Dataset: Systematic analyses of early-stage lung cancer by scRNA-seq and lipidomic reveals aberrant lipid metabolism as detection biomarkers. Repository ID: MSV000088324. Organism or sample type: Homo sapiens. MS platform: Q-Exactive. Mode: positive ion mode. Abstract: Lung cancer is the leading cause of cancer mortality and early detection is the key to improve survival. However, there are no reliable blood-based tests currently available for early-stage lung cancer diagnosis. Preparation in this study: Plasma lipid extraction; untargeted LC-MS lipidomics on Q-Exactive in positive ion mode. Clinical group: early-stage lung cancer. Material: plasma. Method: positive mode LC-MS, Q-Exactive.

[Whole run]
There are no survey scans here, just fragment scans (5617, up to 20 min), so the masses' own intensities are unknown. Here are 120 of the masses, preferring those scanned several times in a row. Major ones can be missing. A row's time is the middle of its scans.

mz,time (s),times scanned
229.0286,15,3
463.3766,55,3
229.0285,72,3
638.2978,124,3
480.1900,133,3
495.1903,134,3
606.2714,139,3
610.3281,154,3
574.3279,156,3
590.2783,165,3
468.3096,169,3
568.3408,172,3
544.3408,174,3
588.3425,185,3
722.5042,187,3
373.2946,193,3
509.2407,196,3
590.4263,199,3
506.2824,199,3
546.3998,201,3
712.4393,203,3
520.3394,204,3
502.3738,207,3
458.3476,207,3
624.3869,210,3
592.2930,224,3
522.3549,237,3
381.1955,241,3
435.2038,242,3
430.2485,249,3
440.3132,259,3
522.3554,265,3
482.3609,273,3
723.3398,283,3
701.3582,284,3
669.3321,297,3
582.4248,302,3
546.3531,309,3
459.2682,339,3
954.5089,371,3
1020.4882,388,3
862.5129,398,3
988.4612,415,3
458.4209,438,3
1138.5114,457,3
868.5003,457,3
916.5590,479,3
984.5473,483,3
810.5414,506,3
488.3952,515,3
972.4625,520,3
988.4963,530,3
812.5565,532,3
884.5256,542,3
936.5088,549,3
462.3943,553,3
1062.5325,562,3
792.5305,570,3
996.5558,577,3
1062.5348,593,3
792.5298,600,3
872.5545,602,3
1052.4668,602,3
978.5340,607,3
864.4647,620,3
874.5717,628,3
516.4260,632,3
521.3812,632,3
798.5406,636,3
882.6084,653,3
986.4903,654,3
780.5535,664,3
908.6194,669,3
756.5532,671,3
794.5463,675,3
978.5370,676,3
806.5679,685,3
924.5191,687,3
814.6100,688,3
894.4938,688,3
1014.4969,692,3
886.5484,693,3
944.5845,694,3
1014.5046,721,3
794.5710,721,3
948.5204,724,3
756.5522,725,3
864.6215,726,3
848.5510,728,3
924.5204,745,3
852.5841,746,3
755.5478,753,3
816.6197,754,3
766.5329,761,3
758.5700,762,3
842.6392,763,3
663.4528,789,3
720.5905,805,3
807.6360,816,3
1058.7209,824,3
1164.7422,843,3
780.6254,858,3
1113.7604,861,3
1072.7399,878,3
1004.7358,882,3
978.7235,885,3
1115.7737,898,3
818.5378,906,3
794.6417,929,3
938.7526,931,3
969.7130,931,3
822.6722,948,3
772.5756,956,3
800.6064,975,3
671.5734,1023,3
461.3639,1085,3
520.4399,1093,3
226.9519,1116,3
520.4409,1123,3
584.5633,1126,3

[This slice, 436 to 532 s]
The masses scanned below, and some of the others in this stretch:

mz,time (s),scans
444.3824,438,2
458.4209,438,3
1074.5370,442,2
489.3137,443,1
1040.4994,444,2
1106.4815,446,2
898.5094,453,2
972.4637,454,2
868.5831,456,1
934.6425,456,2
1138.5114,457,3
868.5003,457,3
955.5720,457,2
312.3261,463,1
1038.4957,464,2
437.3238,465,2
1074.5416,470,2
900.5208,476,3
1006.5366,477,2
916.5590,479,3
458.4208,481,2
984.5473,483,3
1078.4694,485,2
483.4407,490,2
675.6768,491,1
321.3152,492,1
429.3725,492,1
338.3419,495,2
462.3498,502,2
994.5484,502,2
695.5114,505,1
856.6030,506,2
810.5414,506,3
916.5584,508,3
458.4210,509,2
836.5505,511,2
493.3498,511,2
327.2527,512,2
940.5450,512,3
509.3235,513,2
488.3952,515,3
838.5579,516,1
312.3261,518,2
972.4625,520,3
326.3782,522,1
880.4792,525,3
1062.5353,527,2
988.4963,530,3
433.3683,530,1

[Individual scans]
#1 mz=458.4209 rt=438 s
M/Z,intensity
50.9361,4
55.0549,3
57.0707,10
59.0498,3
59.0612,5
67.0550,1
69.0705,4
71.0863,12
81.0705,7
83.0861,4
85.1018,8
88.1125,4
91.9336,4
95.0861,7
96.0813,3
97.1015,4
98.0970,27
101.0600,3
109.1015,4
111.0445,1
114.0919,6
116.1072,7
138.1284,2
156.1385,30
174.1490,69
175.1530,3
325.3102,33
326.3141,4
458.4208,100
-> Ion formula C27H56NO4+; adduct and structure open. (p = 0.97). Likely class: Fatty Acyls.
Annotated peaks:
  57.0707 = C4H9+
  59.0498 = C3H7O+
  69.0705 = C5H9+
  71.0863 = C5H11+
  81.0705 = C6H9+
  83.0861 = C6H11+
  85.1018 = C6H13+
  88.1125 = C5H14N+
  95.0861 = C7H11+
  97.1015 = C7H13+
  98.0970 = C6H12N+
  109.1015 = C8H13+
  114.0919 = C6H12NO+
  116.1072 = C6H14NO+
  156.1385 = C9H18NO+
  174.1490 = C9H20NO2+
  325.3102 = C21H41O2+
  458.4208 = C27H56NO4+ precursor

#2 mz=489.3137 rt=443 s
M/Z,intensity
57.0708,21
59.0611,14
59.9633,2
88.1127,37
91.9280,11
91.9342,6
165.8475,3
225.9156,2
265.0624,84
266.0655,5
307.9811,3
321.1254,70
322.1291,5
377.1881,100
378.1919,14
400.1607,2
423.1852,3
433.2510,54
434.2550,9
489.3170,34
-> C29H46O4P+; most likely C29H45O4P as [M+H]+. No structure assigned. (p = 0.94). Likely class: Organic phosphoric acids and derivatives.
Annotated peaks:
  57.0708 = C4H9+
  265.0624 = C13H14O4P+
  321.1254 = C17H22O4P+
  377.1881 = C21H30O4P+
  433.2510 = C25H38O4P+ loss of C4H8
  489.3170 = C29H46O4P+ precursor

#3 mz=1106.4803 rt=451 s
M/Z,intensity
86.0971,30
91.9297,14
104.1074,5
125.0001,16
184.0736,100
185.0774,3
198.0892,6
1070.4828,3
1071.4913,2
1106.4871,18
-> By mass alone: 104.1074 C5H14NO+, 86.0971 C5H12N+. No formula scored well. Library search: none.

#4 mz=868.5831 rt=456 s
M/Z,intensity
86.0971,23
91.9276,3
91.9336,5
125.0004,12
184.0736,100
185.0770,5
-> The ion is best explained as C51H83NO8P+.
Annotated peaks:
  86.0971 = C5H12N+
  125.0004 = C2H6O4P+

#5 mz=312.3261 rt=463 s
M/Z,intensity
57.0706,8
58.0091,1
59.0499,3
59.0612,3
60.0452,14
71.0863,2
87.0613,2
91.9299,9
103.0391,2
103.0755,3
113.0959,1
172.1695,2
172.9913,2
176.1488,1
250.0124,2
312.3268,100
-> Ion formula C20H42NO+; adduct and structure open. Possibly formed in the source. (p = 0.96).
Annotated peaks:
  57.0706 = C4H9+
  59.0499 = C3H7O+
  60.0452 = C2H6NO+
  71.0863 = C5H11+
  113.0959 = C7H13O+
  172.1695 = C10H22NO+
  312.3268 = C20H42NO+ precursor

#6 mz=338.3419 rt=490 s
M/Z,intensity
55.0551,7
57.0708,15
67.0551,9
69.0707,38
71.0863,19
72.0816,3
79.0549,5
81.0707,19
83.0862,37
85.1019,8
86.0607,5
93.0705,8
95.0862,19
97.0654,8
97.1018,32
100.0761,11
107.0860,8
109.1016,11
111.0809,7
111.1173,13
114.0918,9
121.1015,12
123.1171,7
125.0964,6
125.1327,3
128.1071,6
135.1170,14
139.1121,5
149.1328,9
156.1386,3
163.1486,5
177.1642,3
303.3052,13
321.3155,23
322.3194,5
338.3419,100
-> Ion formula C22H44NO+; adduct and structure open. (p = 1.00). Likely class: Fatty Acyls. Possibly formed in the source.
Annotated peaks:
  55.0551 = C4H7+
  57.0708 = C4H9+
  67.0551 = C5H7+
  69.0707 = C5H9+
  71.0863 = C5H11+
  72.0816 = C4H10N+
  79.0549 = C6H7+
  81.0707 = C6H9+
  83.0862 = C6H11+
  85.1019 = C6H13+
  86.0607 = C4H8NO+
  93.0705 = C7H9+
  95.0862 = C7H11+
  97.0654 = C6H9O+
  97.1018 = C7H13+
  100.0761 = C5H10NO+
  107.0860 = C8H11+
  109.1016 = C8H13+
  111.0809 = C7H11O+
  111.1173 = C8H15+
  114.0918 = C6H12NO+
  121.1015 = C9H13+
  123.1171 = C9H15+
  125.0964 = C8H13O+
  125.1327 = C9H17+
  128.1071 = C7H14NO+
  135.1170 = C10H15+
  139.1121 = C9H15O+
  149.1328 = C11H17+
  156.1386 = C9H18NO+
  163.1486 = C12H19+
  177.1642 = C13H21+
  303.3052 = C22H39+ loss of H2O + NH3
  321.3155 = C22H41O+ loss of NH3
  338.3419 = C22H44NO+ precursor

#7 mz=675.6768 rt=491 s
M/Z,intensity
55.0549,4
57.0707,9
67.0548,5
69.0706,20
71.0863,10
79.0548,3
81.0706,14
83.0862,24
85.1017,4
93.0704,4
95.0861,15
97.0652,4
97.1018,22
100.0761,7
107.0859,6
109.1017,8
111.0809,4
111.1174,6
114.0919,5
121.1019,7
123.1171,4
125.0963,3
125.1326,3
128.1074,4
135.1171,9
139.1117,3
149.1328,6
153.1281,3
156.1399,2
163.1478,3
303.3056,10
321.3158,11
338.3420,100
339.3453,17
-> Ion formula C44H87N2O2+; adduct and structure open. (p = 0.99). Likely class: Fatty Acyls.
Annotated peaks:
  55.0549 = C4H7+
  57.0707 = C4H9+
  67.0548 = C5H7+
  69.0706 = C5H9+
  71.0863 = C5H11+
  81.0706 = C6H9+
  83.0862 = C6H11+
  85.1017 = C6H13+
  93.0704 = C7H9+
  95.0861 = C7H11+
  97.0652 = C6H9O+
  97.1018 = C7H13+
  100.0761 = C5H10NO+
  107.0859 = C8H11+
  109.1017 = C8H13+
  111.0809 = C7H11O+
  111.1174 = C8H15+
  114.0919 = C6H12NO+
  121.1019 = C9H13+
  123.1171 = C9H15+
  128.1074 = C7H14NO+
  135.1171 = C10H15+
  149.1328 = C11H17+
  303.3056 = C22H39+
  321.3158 = C22H41O+
  338.3420 = C22H44NO+

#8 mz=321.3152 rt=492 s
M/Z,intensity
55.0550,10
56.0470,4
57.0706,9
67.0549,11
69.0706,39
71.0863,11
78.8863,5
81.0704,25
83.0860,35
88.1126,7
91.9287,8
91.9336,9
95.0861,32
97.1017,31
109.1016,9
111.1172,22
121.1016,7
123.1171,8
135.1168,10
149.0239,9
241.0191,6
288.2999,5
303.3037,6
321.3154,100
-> Ion formula C22H41O+; adduct and structure open. (p = 1.00). Likely class: Fatty Acyls. Possibly formed in the source.
Annotated peaks:
  55.0550 = C4H7+
  57.0706 = C4H9+
  67.0549 = C5H7+
  69.0706 = C5H9+
  71.0863 = C5H11+
  81.0704 = C6H9+
  83.0860 = C6H11+
  95.0861 = C7H11+
  97.1017 = C7H13+
  109.1016 = C8H13+
  111.1172 = C8H15+
  121.1016 = C9H13+
  123.1171 = C9H15+
  135.1168 = C10H15+
  321.3154 = C22H41O+ precursor

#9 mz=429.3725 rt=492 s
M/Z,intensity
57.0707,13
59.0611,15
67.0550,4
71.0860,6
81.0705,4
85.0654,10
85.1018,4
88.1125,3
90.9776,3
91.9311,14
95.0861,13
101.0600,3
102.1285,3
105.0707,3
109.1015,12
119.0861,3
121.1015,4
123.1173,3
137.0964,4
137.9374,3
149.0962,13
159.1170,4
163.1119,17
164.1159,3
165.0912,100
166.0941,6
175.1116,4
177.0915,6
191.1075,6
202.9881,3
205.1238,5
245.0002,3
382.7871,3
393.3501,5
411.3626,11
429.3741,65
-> Ion formula C29H49O2+; adduct and structure open. (p = 0.97).
Annotated peaks:
  57.0707 = C4H9+
  71.0860 = C5H11+
  81.0705 = C6H9+
  85.0654 = C5H9O+
  95.0861 = C7H11+
  109.1015 = C8H13+
  149.0962 = C10H13O+
  163.1119 = C11H15O+
  165.0912 = C10H13O2+
  177.0915 = C11H13O2+
  191.1075 = C12H15O2+
  205.1238 = C13H17O2+
  411.3626 = C29H47O+ loss of H2O
  429.3741 = C29H49O2+ precursor

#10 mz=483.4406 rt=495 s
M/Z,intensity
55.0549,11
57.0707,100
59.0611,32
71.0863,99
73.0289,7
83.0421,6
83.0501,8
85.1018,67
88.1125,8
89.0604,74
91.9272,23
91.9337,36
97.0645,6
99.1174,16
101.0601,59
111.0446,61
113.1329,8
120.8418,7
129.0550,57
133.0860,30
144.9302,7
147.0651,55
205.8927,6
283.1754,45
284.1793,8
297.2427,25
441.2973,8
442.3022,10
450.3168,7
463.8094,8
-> C30H59O4+; most likely C30H58O4 as [M+H]+. No structure assigned. (p = 0.75). Likely class: Fatty Acyls.
Annotated peaks:
  55.0549 = C4H7+
  57.0707 = C4H9+
  71.0863 = C5H11+
  73.0289 = C3H5O2+
  83.0501 = C5H7O+
  85.1018 = C6H13+
  97.0645 = C6H9O+
  99.1174 = C7H15+
  101.0601 = C5H9O2+
  111.0446 = C6H7O2+
  113.1329 = C8H17+
  129.0550 = C6H9O3+
  147.0651 = C6H11O4+
  297.2427 = C18H33O3+
Candidates for C30H58O4 [M+H]+, with the chance of each:
  bis(10-methylundecyl) hexanedioate, CC(C)CCCCCCCCCOC(=O)CCCCC(=O)OCCCCCCCCCC(C)C 7%
  didodecyl hexanedioate, CCCCCCCCCCCCOC(=O)CCCCC(=O)OCCCCCCCCCCCC 4%
  none of these 89%

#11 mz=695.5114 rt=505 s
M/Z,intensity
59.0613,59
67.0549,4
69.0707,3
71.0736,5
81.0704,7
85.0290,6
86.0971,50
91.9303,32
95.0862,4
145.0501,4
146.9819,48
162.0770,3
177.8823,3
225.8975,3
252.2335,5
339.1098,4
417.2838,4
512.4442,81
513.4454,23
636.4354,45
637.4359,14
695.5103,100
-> C37H73N2NaO6P+; most likely C37H73N2O6P as [M+Na]+. No structure assigned. (p = 0.97). Likely class: Sphingolipids.
Annotated peaks:
  59.0613 = C2H7N2+
  67.0549 = C5H7+
  81.0704 = C6H9+
  85.0290 = C4H5O2+
  86.0971 = C5H12N+
  95.0862 = C7H11+
  252.2335 = C16H30NO+
  512.4442 = C32H59NNaO2+
  636.4354 = C34H64NNaO6P+ loss of C3H9N
  695.5103 = C37H73N2NaO6P+ precursor

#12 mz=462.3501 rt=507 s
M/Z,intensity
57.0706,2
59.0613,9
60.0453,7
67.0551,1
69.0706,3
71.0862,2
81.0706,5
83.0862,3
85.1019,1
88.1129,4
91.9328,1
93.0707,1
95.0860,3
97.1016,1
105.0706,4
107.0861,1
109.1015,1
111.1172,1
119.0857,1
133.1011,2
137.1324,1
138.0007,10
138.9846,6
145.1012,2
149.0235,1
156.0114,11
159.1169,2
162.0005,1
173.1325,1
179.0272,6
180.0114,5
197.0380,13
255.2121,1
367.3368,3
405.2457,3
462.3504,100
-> By mass alone: 145.1012 C11H13+, 133.1011 C10H13+, 119.0857 C9H11+, 109.1015 C8H13+, 107.0861 C8H11+, 105.0706 C8H9+, 97.1016 C7H13+, 95.0860 C7H11+, 88.1129 C5H14N+, 85.1019 C6H13+, 83.0862 C6H11+, 81.0706 C6H9+, 71.0862 C5H11+, 69.0706 C5H9+, 67.0551 C5H7+, 60.0453 C2H6NO+, 59.0613 C2H7N2+, 57.0706 C4H9+. No formula scored well. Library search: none.

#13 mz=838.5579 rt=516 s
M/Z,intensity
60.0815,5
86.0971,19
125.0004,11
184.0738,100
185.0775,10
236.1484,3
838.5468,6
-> By mass alone: 86.0971 C5H12N+, 60.0815 C3H10N+. No formula scored well. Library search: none.

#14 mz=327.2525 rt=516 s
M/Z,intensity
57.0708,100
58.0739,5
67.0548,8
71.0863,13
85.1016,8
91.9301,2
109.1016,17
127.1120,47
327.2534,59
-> Ion formula C19H35O4+; adduct and structure open. Possibly formed in the source. (p = 0.99).
Annotated peaks:
  57.0708 = C4H9+
  67.0548 = C5H7+
  71.0863 = C5H11+
  85.1016 = C6H13+
  109.1016 = C8H13+
  127.1120 = C8H15O+
  327.2534 = C19H35O4+ precursor

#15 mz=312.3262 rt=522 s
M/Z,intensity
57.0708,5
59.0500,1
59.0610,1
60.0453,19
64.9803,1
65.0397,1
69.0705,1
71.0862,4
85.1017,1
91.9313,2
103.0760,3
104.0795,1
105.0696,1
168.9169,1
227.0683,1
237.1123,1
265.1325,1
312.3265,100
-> C20H42NO+; most likely C20H41NO as [M+H]+. No structure assigned. (p = 0.97).
Annotated peaks:
  57.0708 = C4H9+
  60.0453 = C2H6NO+
  69.0705 = C5H9+
  71.0862 = C5H11+
  85.1017 = C6H13+
  312.3265 = C20H42NO+ precursor
Candidates for C20H41NO [M+H]+, with the chance of each:
  N-octadecylacetamide, CCCCCCCCCCCCCCCCCCNC(C)=O 55%
  none of these 45%

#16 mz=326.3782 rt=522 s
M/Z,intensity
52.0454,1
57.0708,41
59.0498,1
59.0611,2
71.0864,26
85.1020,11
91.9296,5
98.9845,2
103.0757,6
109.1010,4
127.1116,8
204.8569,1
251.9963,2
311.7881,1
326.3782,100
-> Ion formula C22H48N+; adduct and structure open. (p = 0.95). Likely class: Organonitrogen compounds.
Annotated peaks:
  57.0708 = C4H9+
  71.0864 = C5H11+
  85.1020 = C6H13+
  326.3782 = C22H48N+ precursor

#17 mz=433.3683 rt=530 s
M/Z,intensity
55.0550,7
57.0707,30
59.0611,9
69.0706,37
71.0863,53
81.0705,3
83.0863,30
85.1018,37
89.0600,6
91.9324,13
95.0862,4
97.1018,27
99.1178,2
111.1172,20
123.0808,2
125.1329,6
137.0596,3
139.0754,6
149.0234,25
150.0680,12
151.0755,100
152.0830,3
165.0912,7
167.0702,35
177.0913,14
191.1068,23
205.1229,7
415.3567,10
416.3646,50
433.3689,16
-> Ion formula C28H49O3+; adduct and structure open. (p = 0.99). Likely class: Prenol lipids.
Annotated peaks:
  55.0550 = C4H7+
  57.0707 = C4H9+
  69.0706 = C5H9+
  71.0863 = C5H11+
  83.0863 = C6H11+
  85.1018 = C6H13+
  97.1018 = C7H13+
  111.1172 = C8H15+
  125.1329 = C9H17+
  139.0754 = C8H11O2+
  150.0680 = C9H10O2+•
  151.0755 = C9H11O2+
  165.0912 = C10H13O2+
  167.0702 = C9H11O3+
  177.0913 = C11H13O2+
  191.1068 = C12H15O2+
  205.1229 = C13H17O2+
  415.3567 = C28H47O2+ loss of H2O
  416.3646 = C28H48O2+•
  433.3689 = C28H49O3+ precursor
Candidates for C28H48O3 [M+H]+, with the chance of each:
  beta-Tocopheryl quinone, CC1=CC(=O)C(C)=C(CCC(C)(O)CCCC(C)CCCC(C)CCCC(C)C)C1=O 12%
  CC1=C(C)C2(O)OC(C)(CCCC(C)CCCC(C)CCCC(C)C)CCC2=CC1=O 12%
  gamma-tocopherylquinone, CC1=C(C)C(=O)C(CCC(C)(O)CCCC(C)CCCC(C)CCCC(C)C)=CC1=O 6%
  none of these 70%

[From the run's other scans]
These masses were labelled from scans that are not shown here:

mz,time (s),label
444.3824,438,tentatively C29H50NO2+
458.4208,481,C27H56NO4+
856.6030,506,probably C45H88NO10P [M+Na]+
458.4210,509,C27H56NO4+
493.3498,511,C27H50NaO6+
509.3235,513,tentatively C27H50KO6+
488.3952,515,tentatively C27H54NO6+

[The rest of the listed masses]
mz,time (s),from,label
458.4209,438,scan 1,C27H56NO4+
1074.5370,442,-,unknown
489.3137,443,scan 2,probably C29H45O4P [M+H]+
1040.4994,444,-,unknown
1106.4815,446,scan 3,unknown
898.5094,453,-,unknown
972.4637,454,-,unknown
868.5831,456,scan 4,C51H83NO8P+
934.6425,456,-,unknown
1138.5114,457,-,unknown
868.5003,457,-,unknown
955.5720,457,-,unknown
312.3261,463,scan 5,C20H42NO+
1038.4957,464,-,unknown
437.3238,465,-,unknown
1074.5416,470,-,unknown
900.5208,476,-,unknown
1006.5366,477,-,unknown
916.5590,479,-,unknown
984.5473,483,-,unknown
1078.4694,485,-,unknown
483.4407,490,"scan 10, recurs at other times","probably C30H58O4 [M+H]+ (perhaps background, or a peak's tail)"
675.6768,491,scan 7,C44H87N2O2+
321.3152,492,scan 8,C22H41O+
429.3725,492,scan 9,C29H49O2+
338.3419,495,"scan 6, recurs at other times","C22H44NO+ (perhaps background, or a peak's tail)"
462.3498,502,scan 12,unknown
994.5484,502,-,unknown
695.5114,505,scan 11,probably C37H73N2O6P [M+Na]+
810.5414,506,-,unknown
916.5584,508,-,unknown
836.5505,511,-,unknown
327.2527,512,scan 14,C19H35O4+
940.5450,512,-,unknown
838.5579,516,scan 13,unknown
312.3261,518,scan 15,probably C20H41NO [M+H]+
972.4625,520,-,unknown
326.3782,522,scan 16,C22H48N+
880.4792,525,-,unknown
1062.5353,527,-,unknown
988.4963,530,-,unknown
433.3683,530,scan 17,C28H49O3+